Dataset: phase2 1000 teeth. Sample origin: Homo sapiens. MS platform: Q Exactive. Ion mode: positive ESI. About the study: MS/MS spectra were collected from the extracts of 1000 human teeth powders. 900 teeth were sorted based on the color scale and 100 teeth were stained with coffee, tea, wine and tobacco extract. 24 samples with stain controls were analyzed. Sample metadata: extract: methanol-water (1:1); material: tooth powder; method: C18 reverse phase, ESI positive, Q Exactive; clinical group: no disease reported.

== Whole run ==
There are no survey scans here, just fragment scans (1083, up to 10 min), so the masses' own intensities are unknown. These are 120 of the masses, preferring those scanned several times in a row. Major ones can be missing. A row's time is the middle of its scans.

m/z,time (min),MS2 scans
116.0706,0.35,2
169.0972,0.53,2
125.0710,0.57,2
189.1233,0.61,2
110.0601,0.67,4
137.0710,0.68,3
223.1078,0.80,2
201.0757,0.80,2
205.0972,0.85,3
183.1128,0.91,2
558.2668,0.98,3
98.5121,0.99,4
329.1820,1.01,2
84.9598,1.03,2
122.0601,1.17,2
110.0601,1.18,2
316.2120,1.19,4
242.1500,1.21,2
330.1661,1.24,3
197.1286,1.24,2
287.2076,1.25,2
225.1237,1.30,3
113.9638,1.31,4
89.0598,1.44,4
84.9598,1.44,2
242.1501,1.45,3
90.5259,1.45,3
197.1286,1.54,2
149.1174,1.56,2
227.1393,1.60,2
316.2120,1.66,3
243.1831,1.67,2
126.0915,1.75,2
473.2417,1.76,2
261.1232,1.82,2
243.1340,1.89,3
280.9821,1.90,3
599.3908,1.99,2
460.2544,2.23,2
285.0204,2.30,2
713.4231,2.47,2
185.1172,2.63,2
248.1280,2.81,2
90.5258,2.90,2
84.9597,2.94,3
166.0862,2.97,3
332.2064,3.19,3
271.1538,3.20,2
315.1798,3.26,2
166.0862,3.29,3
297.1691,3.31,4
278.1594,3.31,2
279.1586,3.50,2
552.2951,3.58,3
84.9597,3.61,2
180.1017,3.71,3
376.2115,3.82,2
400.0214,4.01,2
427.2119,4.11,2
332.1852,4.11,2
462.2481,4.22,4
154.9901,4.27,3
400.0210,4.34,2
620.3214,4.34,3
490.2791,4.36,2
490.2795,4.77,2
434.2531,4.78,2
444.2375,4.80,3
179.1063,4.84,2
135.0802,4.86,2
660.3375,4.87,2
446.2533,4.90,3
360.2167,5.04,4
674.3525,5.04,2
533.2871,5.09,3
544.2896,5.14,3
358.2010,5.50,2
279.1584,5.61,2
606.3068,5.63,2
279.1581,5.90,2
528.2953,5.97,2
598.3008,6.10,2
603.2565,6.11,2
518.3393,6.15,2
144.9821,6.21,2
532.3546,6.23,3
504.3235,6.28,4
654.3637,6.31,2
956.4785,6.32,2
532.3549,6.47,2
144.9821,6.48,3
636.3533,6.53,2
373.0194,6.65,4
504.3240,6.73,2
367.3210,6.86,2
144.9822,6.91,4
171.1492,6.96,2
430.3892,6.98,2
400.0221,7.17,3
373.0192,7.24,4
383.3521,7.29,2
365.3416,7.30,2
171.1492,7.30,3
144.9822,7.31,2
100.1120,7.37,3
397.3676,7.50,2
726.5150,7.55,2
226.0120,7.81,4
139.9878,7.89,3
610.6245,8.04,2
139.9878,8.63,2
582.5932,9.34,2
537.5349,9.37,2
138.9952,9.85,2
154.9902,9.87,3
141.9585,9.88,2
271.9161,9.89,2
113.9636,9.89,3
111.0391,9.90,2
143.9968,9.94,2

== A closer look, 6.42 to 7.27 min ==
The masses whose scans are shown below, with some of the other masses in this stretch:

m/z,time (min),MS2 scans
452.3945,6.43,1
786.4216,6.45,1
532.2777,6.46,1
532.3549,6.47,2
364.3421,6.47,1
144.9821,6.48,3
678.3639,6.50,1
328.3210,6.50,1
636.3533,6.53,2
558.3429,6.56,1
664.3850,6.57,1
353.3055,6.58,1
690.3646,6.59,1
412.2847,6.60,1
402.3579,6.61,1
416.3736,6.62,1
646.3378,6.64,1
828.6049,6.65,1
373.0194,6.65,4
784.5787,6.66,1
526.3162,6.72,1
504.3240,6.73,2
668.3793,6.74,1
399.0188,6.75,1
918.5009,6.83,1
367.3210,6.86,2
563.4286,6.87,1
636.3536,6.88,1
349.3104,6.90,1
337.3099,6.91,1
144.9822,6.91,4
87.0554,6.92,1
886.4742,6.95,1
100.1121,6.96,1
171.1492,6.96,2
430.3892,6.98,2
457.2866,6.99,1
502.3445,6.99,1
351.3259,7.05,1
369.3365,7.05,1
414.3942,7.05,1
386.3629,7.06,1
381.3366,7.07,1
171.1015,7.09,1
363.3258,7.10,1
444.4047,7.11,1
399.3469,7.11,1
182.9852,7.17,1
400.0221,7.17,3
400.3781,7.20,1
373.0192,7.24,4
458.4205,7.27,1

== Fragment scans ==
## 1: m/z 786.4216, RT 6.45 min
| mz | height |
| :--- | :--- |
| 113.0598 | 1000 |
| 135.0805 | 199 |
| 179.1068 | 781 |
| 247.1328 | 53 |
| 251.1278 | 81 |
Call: Low-mass fragments fit 135.0805 C9H11O+, 113.0598 C6H9O2+. Formula: undetermined. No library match.

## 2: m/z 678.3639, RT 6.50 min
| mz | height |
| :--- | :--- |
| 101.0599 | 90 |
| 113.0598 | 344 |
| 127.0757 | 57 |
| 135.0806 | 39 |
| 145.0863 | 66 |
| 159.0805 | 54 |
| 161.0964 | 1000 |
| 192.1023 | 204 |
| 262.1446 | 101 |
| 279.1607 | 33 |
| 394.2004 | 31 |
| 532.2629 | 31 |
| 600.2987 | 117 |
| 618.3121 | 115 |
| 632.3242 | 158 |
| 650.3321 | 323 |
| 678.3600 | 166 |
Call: C40H48N5O5+; most likely C40H47N5O5 as [M+H]+. No structure assigned. Confidence 0.70.
Peaks:
678.3600 = C40H48N5O5+ (precursor)
650.3321 = C38H44N5O5+ (C2H4 lost)
632.3242 = C38H42N5O4+ (C2H6O lost)
618.3121 = C39H42N2O5+•
600.2987 = C37H38N5O3+
262.1446 = C15H20NO3+
192.1023 = C11H14NO2+
161.0964 = C11H13O+
159.0805 = C11H11O+
145.0863 = C7H13O3+
127.0757 = C7H11O2+
113.0598 = C6H9O2+
101.0599 = C5H9O2+

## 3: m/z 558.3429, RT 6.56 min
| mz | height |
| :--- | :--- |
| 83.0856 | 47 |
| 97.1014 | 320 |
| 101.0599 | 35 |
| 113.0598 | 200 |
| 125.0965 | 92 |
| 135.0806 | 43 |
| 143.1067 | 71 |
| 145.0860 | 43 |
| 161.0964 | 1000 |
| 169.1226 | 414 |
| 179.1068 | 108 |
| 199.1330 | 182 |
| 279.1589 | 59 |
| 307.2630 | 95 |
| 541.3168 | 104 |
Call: Losses from the precursor: NH3 to 541.3168. Tentative formulas, best first: C32H48NO7+ 0.85. Under C32H48NO7+: assigned ions: 541.3168 C32H45O7+, 307.2630 C20H35O2+, 279.1589 C16H23O4+, 199.1330 C11H19O3+, 179.1068 C11H15O2+, 169.1226 C10H17O2+, 161.0964 C11H13O+, 145.0860 C7H13O3+, 143.1067 C8H15O2+, 135.0806 C9H11O+, 125.0965 C8H13O+, 113.0598 C6H9O2+, 97.1014 C7H13+, 83.0856 C6H11+. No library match.

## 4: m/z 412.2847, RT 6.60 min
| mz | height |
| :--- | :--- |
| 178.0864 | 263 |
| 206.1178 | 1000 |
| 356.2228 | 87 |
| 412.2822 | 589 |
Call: C26H38NO3+; most likely C26H37NO3 as [M+H]+. No structure assigned. Confidence 0.99.
Peaks:
412.2822 = C26H38NO3+ (precursor)
356.2228 = C22H30NO3+ (C4H8 lost)
206.1178 = C12H16NO2+
178.0864 = C10H12NO2+

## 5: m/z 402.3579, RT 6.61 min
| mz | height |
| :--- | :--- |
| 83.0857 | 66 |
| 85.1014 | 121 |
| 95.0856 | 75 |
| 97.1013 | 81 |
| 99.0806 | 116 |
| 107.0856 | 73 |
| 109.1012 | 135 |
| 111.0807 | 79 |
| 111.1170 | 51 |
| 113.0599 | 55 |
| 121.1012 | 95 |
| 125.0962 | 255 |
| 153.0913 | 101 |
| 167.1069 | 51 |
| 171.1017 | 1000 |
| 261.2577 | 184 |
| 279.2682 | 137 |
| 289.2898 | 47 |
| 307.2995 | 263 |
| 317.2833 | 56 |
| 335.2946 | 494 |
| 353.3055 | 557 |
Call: C23H48NO4+; most likely C23H44O4 as [M+NH4]+. No structure assigned. Confidence 0.99.
Peaks:
353.3055 = C22H41O3+
335.2946 = C22H39O2+
317.2833 = C22H37O+
307.2995 = C21H39O+
289.2898 = C21H37+
171.1017 = C9H15O3+
167.1069 = C10H15O2+
153.0913 = C9H13O2+
125.0962 = C8H13O+
121.1012 = C9H13+
113.0599 = C6H9O2+
111.1170 = C8H15+
111.0807 = C7H11O+
109.1012 = C8H13+
107.0856 = C8H11+
99.0806 = C6H11O+
97.1013 = C7H13+
95.0856 = C7H11+
85.1014 = C6H13+
83.0857 = C6H11+

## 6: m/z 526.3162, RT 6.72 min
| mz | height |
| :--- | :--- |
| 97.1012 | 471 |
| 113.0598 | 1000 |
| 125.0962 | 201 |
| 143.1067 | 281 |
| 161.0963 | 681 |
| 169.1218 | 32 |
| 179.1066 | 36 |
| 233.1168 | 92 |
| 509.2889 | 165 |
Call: C31H44NO6+; most likely C31H40O6 as [M+NH4]+. No structure assigned. Confidence 0.99. Class: Benzene and substituted derivatives.
Peaks:
509.2889 = C31H41O6+ (NH3 lost)
233.1168 = C14H17O3+
161.0963 = C11H13O+
143.1067 = C8H15O2+
125.0962 = C8H13O+
113.0598 = C6H9O2+
97.1012 = C7H13+

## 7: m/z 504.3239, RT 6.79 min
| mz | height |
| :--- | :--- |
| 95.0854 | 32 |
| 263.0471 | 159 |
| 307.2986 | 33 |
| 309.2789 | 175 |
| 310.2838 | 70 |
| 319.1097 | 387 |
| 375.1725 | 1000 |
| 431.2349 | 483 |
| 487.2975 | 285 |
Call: Tentative composition C29H47NO4P+. Confidence 0.59.
Possible structures for C29H43O4P [M+NH4]+ (probability):
CC(C)(C)c1cc2c(c(C(C)(C)C)c1)OP(=O)(O)Oc1c(cc(C(C)(C)C)cc1C(C)(C)C)C2: 0.47
not listed: 0.53
Peaks:
487.2975 = C29H44O4P+ (NH3 lost)
431.2349 = C25H36O4P+ (C4H11N lost)
375.1725 = C21H28O4P+
319.1097 = C17H20O4P+
263.0471 = C13H12O4P+

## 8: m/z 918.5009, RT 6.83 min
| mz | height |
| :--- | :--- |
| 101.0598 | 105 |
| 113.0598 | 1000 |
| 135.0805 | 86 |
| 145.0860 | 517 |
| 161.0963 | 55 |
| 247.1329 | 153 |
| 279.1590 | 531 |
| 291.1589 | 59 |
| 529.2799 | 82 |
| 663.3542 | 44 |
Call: Low-mass fragments fit 145.0860 C7H13O3+, 135.0805 C9H11O+, 113.0598 C6H9O2+, 101.0598 C5H9O2+. Formula: undetermined. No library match.

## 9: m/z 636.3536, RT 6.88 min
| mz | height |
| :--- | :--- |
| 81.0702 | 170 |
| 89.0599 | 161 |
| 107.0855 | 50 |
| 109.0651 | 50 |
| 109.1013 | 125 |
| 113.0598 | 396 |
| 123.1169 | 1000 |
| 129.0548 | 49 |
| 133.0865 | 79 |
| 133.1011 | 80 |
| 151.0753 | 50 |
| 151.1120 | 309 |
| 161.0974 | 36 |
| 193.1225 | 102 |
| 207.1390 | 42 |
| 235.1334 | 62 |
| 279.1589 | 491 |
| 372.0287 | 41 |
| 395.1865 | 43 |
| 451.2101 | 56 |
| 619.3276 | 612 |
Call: Losses from the precursor: NH3 to 619.3276. Tentative formulas, best first: C37H50NO8+ 0.68. The first would be C37H46O8 as [M+NH4]+. Under C37H50NO8+: fragment formulas: 619.3276 C37H47O8+, 451.2101 C27H31O6+, 395.1865 C24H27O5+, 279.1589 C16H23O4+, 235.1334 C14H19O3+, 207.1390 C13H19O2+, 193.1225 C12H17O2+, 151.1120 C10H15O+, 151.0753 C9H11O2+, 133.1011 C10H13+, 129.0548 C6H9O3+, 123.1169 C9H15+, 113.0598 C6H9O2+, 109.1013 C8H13+, 109.0651 C7H9O+, 107.0855 C8H11+, 81.0702 C6H9+. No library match.

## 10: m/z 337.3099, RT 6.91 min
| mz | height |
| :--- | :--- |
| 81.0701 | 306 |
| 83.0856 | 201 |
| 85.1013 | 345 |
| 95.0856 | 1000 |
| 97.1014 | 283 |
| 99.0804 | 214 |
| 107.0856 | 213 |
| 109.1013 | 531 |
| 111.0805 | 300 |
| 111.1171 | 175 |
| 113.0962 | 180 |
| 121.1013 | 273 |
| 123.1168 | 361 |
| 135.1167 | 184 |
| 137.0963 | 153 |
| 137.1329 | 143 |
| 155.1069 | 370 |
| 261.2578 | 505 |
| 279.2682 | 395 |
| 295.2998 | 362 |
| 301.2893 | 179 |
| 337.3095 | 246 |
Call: Ion formula C22H41O2+; adduct and structure open. Confidence 0.99.
Peaks:
337.3095 = C22H41O2+ (precursor)
301.2893 = C22H37+ (2 H2O lost)
295.2998 = C20H39O+ (C2H2O lost)
279.2682 = C19H35O+ (C3H6O lost)
261.2578 = C19H33+ (C3H8O2 lost)
155.1069 = C9H15O2+
137.1329 = C10H17+
137.0963 = C9H13O+
135.1167 = C10H15+
123.1168 = C9H15+
121.1013 = C9H13+
113.0962 = C7H13O+
111.1171 = C8H15+
111.0805 = C7H11O+
109.1013 = C8H13+
107.0856 = C8H11+
99.0804 = C6H11O+
97.1014 = C7H13+
95.0856 = C7H11+
85.1013 = C6H13+
83.0856 = C6H11+
81.0701 = C6H9+

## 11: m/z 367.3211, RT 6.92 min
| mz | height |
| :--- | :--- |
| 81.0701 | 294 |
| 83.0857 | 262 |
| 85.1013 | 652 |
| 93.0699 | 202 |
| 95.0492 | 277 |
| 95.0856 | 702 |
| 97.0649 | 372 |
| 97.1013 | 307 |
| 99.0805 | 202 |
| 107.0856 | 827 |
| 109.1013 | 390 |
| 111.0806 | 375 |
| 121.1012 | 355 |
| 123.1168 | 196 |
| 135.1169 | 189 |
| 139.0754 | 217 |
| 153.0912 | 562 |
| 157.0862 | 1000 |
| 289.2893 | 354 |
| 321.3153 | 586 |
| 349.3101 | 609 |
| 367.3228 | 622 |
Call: Ion formula C23H43O3+; adduct and structure open. Confidence 0.97.
Peaks:
367.3228 = C23H43O3+ (precursor)
349.3101 = C23H41O2+ (H2O lost)
321.3153 = C22H41O+ (CH2O2 lost)
289.2893 = C21H37+ (C2H6O3 lost)
157.0862 = C8H13O3+
153.0912 = C9H13O2+
139.0754 = C8H11O2+
135.1169 = C10H15+
123.1168 = C9H15+
121.1012 = C9H13+
111.0806 = C7H11O+
109.1013 = C8H13+
107.0856 = C8H11+
99.0805 = C6H11O+
97.1013 = C7H13+
97.0649 = C6H9O+
95.0856 = C7H11+
95.0492 = C6H7O+
93.0699 = C7H9+
85.1013 = C6H13+
83.0857 = C6H11+
81.0701 = C6H9+

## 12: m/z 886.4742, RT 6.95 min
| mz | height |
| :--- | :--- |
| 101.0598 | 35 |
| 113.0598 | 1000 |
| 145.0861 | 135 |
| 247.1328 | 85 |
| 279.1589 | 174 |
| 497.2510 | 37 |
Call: Low-mass fragments fit 145.0861 C7H13O3+, 113.0598 C6H9O2+. Formula: undetermined. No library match.

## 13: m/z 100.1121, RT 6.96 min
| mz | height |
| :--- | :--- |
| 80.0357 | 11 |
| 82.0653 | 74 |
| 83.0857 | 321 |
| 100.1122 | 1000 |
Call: Ion formula C6H14N+; adduct and structure open. Confidence 1.00.
Peaks:
100.1122 = C6H14N+ (precursor)
83.0857 = C6H11+ (NH3 lost)

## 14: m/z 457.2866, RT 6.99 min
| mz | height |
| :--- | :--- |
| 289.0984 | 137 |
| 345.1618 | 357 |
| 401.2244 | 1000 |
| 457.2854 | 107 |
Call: C28H42O3P+; most likely C28H41O3P as [M+H]+. No structure assigned. Confidence 0.71.
Possible structures for C28H41O3P [M+H]+ (probability):
CC(C)(C)c1cc(C(C)(C)C)c2op(O)oc3c(C(C)(C)C)cc(C(C)(C)C)cc3c2c1: 0.27
not listed: 0.73
Peaks:
457.2854 = C28H42O3P+ (precursor)
401.2244 = C24H34O3P+ (C4H8 lost)
345.1618 = C20H26O3P+
289.0984 = C16H18O3P+

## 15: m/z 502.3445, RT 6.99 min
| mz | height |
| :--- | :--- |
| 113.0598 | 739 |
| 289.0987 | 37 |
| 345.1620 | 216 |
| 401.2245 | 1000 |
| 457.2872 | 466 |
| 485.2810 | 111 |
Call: Losses from the precursor: C2H7N to 457.2872. Low-mass fragments fit 113.0598 C6H9O2+. Tentative formulas, best first: C30H49NO3P+ 0.20. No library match.

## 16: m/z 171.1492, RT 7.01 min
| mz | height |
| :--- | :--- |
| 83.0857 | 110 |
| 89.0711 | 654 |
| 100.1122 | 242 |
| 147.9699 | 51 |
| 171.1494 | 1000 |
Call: C9H19N2O+; most likely C9H18N2O as [M+H]+. No structure assigned. Confidence 0.98.
Possible structures for C9H18N2O [M+H]+ (probability):
1-Cyclohexyl-3-ethylurea, CCNC(=O)NC1CCCCC1: 0.24
2-amino-N-cyclohexylpropanamide, CC(N)C(=O)NC1CCCCC1: 0.07
not listed: 0.69
Peaks:
171.1494 = C9H19N2O+ (precursor)
100.1122 = C6H14N+ (C3H5NO lost)
89.0711 = C3H9N2O+ (C6H10 lost)
83.0857 = C6H11+ (C3H8N2O lost)

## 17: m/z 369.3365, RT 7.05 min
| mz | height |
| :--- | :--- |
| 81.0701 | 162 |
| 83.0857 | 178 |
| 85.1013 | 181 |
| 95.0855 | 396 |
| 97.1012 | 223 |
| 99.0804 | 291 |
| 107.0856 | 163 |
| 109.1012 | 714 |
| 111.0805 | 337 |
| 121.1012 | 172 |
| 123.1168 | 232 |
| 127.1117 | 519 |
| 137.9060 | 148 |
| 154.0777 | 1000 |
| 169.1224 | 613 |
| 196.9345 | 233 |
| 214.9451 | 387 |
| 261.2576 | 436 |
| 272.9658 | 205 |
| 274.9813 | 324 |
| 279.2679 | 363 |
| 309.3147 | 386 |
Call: Tentative composition C23H45O3+. Confidence 0.77.
Peaks:
309.3147 = C21H41O+ (C2H4O2 lost)
279.2679 = C19H35O+ (C4H10O2 lost)
169.1224 = C10H17O2+
127.1117 = C8H15O+
123.1168 = C9H15+
121.1012 = C9H13+
111.0805 = C7H11O+
109.1012 = C8H13+
107.0856 = C8H11+
99.0804 = C6H11O+
97.1012 = C7H13+
95.0855 = C7H11+
85.1013 = C6H13+
83.0857 = C6H11+
81.0701 = C6H9+

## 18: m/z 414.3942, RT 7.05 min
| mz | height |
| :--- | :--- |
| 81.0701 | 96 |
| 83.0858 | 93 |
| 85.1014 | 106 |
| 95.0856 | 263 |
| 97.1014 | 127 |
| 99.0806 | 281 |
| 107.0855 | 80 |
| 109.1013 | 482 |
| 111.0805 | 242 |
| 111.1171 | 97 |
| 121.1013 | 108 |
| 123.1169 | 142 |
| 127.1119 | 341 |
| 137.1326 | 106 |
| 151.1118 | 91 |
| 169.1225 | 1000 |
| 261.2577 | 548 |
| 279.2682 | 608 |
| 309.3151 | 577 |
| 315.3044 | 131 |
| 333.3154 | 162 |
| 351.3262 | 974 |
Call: C25H52NO3+; most likely C25H48O3 as [M+NH4]+. No structure assigned. Confidence 0.78.
Peaks:
351.3262 = C23H43O2+
333.3154 = C23H41O+
315.3044 = C23H39+
309.3151 = C21H41O+
169.1225 = C10H17O2+
151.1118 = C10H15O+
137.1326 = C10H17+
127.1119 = C8H15O+
123.1169 = C9H15+
121.1013 = C9H13+
111.1171 = C8H15+
111.0805 = C7H11O+
109.1013 = C8H13+
107.0855 = C8H11+
99.0806 = C6H11O+
97.1014 = C7H13+
95.0856 = C7H11+
85.1014 = C6H13+
83.0858 = C6H11+
81.0701 = C6H9+

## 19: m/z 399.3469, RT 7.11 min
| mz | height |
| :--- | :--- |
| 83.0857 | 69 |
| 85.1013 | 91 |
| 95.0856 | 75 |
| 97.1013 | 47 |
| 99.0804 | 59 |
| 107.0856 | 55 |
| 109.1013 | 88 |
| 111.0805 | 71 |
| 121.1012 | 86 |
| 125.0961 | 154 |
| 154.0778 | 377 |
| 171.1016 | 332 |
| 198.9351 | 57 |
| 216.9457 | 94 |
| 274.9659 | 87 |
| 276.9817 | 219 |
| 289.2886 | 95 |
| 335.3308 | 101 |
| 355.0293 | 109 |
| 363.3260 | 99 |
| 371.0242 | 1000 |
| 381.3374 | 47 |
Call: C24H47O4+; most likely C24H46O4 as [M+H]+. No structure assigned.

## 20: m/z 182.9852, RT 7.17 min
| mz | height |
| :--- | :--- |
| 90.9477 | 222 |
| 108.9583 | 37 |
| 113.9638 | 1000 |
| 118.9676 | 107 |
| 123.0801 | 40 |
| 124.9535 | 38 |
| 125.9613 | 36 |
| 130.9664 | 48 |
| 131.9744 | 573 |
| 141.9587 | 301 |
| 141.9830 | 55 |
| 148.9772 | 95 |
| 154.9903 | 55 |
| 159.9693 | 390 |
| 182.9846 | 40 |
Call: Reads as inorganic or metal-containing ion. Confidence 0.80.

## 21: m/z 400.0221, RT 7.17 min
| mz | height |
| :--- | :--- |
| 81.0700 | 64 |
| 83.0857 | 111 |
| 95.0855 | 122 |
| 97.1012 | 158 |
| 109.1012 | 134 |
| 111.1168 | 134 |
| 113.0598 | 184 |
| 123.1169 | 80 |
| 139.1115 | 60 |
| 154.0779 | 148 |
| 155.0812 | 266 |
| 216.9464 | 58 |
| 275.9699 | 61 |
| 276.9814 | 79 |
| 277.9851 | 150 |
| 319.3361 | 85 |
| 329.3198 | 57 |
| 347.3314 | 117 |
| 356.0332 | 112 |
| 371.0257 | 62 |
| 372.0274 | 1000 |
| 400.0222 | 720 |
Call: Losses from the precursor: CO to 372.0274, CO2 to 356.0332. Low-mass fragments fit 123.1169 C9H15+, 113.0598 C6H9O2+, 111.1168 C8H15+, 109.1012 C8H13+, 97.1012 C7H13+, 95.0855 C7H11+, 83.0857 C6H11+, 81.0700 C6H9+. Formula: undetermined. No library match.

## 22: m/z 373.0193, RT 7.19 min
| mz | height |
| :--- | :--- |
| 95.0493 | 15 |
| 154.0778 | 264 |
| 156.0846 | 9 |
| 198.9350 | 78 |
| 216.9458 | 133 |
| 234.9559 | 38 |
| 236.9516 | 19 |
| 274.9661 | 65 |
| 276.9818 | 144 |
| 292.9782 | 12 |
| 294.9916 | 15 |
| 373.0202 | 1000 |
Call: Reads as inorganic or metal-containing ion. Confidence 0.80.

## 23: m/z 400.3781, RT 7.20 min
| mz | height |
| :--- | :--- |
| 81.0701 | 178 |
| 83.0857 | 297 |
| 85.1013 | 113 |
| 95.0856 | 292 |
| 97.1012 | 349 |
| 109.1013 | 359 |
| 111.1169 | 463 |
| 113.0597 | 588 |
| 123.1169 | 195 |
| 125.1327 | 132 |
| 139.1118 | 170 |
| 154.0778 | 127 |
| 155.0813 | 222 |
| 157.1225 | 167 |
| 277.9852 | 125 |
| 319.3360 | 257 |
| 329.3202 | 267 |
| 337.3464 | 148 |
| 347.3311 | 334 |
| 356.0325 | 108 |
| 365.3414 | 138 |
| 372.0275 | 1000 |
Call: C24H50NO3+; most likely C24H46O3 as [M+NH4]+. No structure assigned. Confidence 0.96.
Peaks:
365.3414 = C24H45O2+ (H2O + NH3 lost)
347.3311 = C24H43O+ (2 H2O + NH3 lost)
337.3464 = C23H45O+ (CH5NO2 lost)
329.3202 = C24H41+
319.3360 = C23H43+
157.1225 = C9H17O2+
139.1118 = C9H15O+
125.1327 = C9H17+
123.1169 = C9H15+
113.0597 = C6H9O2+
111.1169 = C8H15+
109.1013 = C8H13+
97.1012 = C7H13+
95.0856 = C7H11+
85.1013 = C6H13+
83.0857 = C6H11+
81.0701 = C6H9+

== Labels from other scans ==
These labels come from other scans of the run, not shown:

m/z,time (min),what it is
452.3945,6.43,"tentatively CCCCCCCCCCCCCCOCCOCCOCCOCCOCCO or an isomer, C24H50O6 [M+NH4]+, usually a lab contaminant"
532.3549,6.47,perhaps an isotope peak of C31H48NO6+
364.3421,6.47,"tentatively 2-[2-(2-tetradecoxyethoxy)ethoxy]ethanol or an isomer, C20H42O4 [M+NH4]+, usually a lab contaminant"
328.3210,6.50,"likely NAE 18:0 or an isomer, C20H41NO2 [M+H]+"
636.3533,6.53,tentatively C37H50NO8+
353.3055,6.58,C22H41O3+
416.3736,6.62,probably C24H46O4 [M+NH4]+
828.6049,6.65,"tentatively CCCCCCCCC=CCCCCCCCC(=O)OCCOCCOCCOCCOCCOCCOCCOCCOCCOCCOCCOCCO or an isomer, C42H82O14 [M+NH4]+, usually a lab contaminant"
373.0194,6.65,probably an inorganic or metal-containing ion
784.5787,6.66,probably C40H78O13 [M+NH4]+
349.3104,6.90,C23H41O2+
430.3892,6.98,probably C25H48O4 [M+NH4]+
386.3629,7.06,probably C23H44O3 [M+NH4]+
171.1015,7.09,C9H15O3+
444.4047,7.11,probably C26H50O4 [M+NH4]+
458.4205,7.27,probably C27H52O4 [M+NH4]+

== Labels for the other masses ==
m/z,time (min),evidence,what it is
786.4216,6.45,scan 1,unknown
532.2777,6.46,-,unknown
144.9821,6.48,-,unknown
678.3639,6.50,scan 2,probably C40H47N5O5 [M+H]+
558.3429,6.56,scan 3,unknown
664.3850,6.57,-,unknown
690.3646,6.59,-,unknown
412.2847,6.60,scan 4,probably C26H37NO3 [M+H]+
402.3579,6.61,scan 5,probably C23H44O4 [M+NH4]+
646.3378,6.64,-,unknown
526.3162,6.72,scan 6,probably C31H40O6 [M+NH4]+
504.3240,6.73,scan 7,tentatively C29H47NO4P+
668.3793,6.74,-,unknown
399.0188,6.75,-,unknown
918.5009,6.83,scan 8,unknown
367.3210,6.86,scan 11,C23H43O3+
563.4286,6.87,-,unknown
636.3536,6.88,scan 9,unknown
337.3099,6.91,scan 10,C22H41O2+
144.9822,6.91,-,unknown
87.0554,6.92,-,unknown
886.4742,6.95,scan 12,unknown
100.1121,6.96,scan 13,C6H14N+
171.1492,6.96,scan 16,probably C9H18N2O [M+H]+
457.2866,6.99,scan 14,probably C28H41O3P [M+H]+
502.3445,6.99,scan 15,unknown
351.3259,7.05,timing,probably [M+H-H2O]+ of the molecule that gives 386.3629 (C23H44O3)
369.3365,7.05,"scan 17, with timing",probably [M+H]+ of the molecule that gives 386.3629 (C23H44O3)
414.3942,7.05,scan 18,probably C25H48O3 [M+NH4]+
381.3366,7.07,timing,probably [M+H-H2O]+ of the molecule that gives 399.3469 (C24H46O4)
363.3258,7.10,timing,probably [M+H-2H2O]+ of the molecule that gives 399.3469 (C24H46O4)
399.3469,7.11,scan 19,probably C24H46O4 [M+H]+
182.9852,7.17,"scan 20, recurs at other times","probably an inorganic or metal-containing ion (perhaps background, or a peak's tail)"
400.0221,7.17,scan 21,unknown
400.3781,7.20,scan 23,probably C24H46O3 [M+NH4]+
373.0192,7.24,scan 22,probably an inorganic or metal-containing ion

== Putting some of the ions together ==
- At 7.06 min, 3 masses probably come from one molecule, C23H44O3: 386.3629 [M+NH4]+, 369.3365 [M+H]+ and 351.3259 [M+H-H2O]+.
- At 7.11 min, 3 masses probably come from one molecule, C24H46O4: 399.3469 [M+H]+, 381.3366 [M+H-H2O]+ and 363.3258 [M+H-2H2O]+.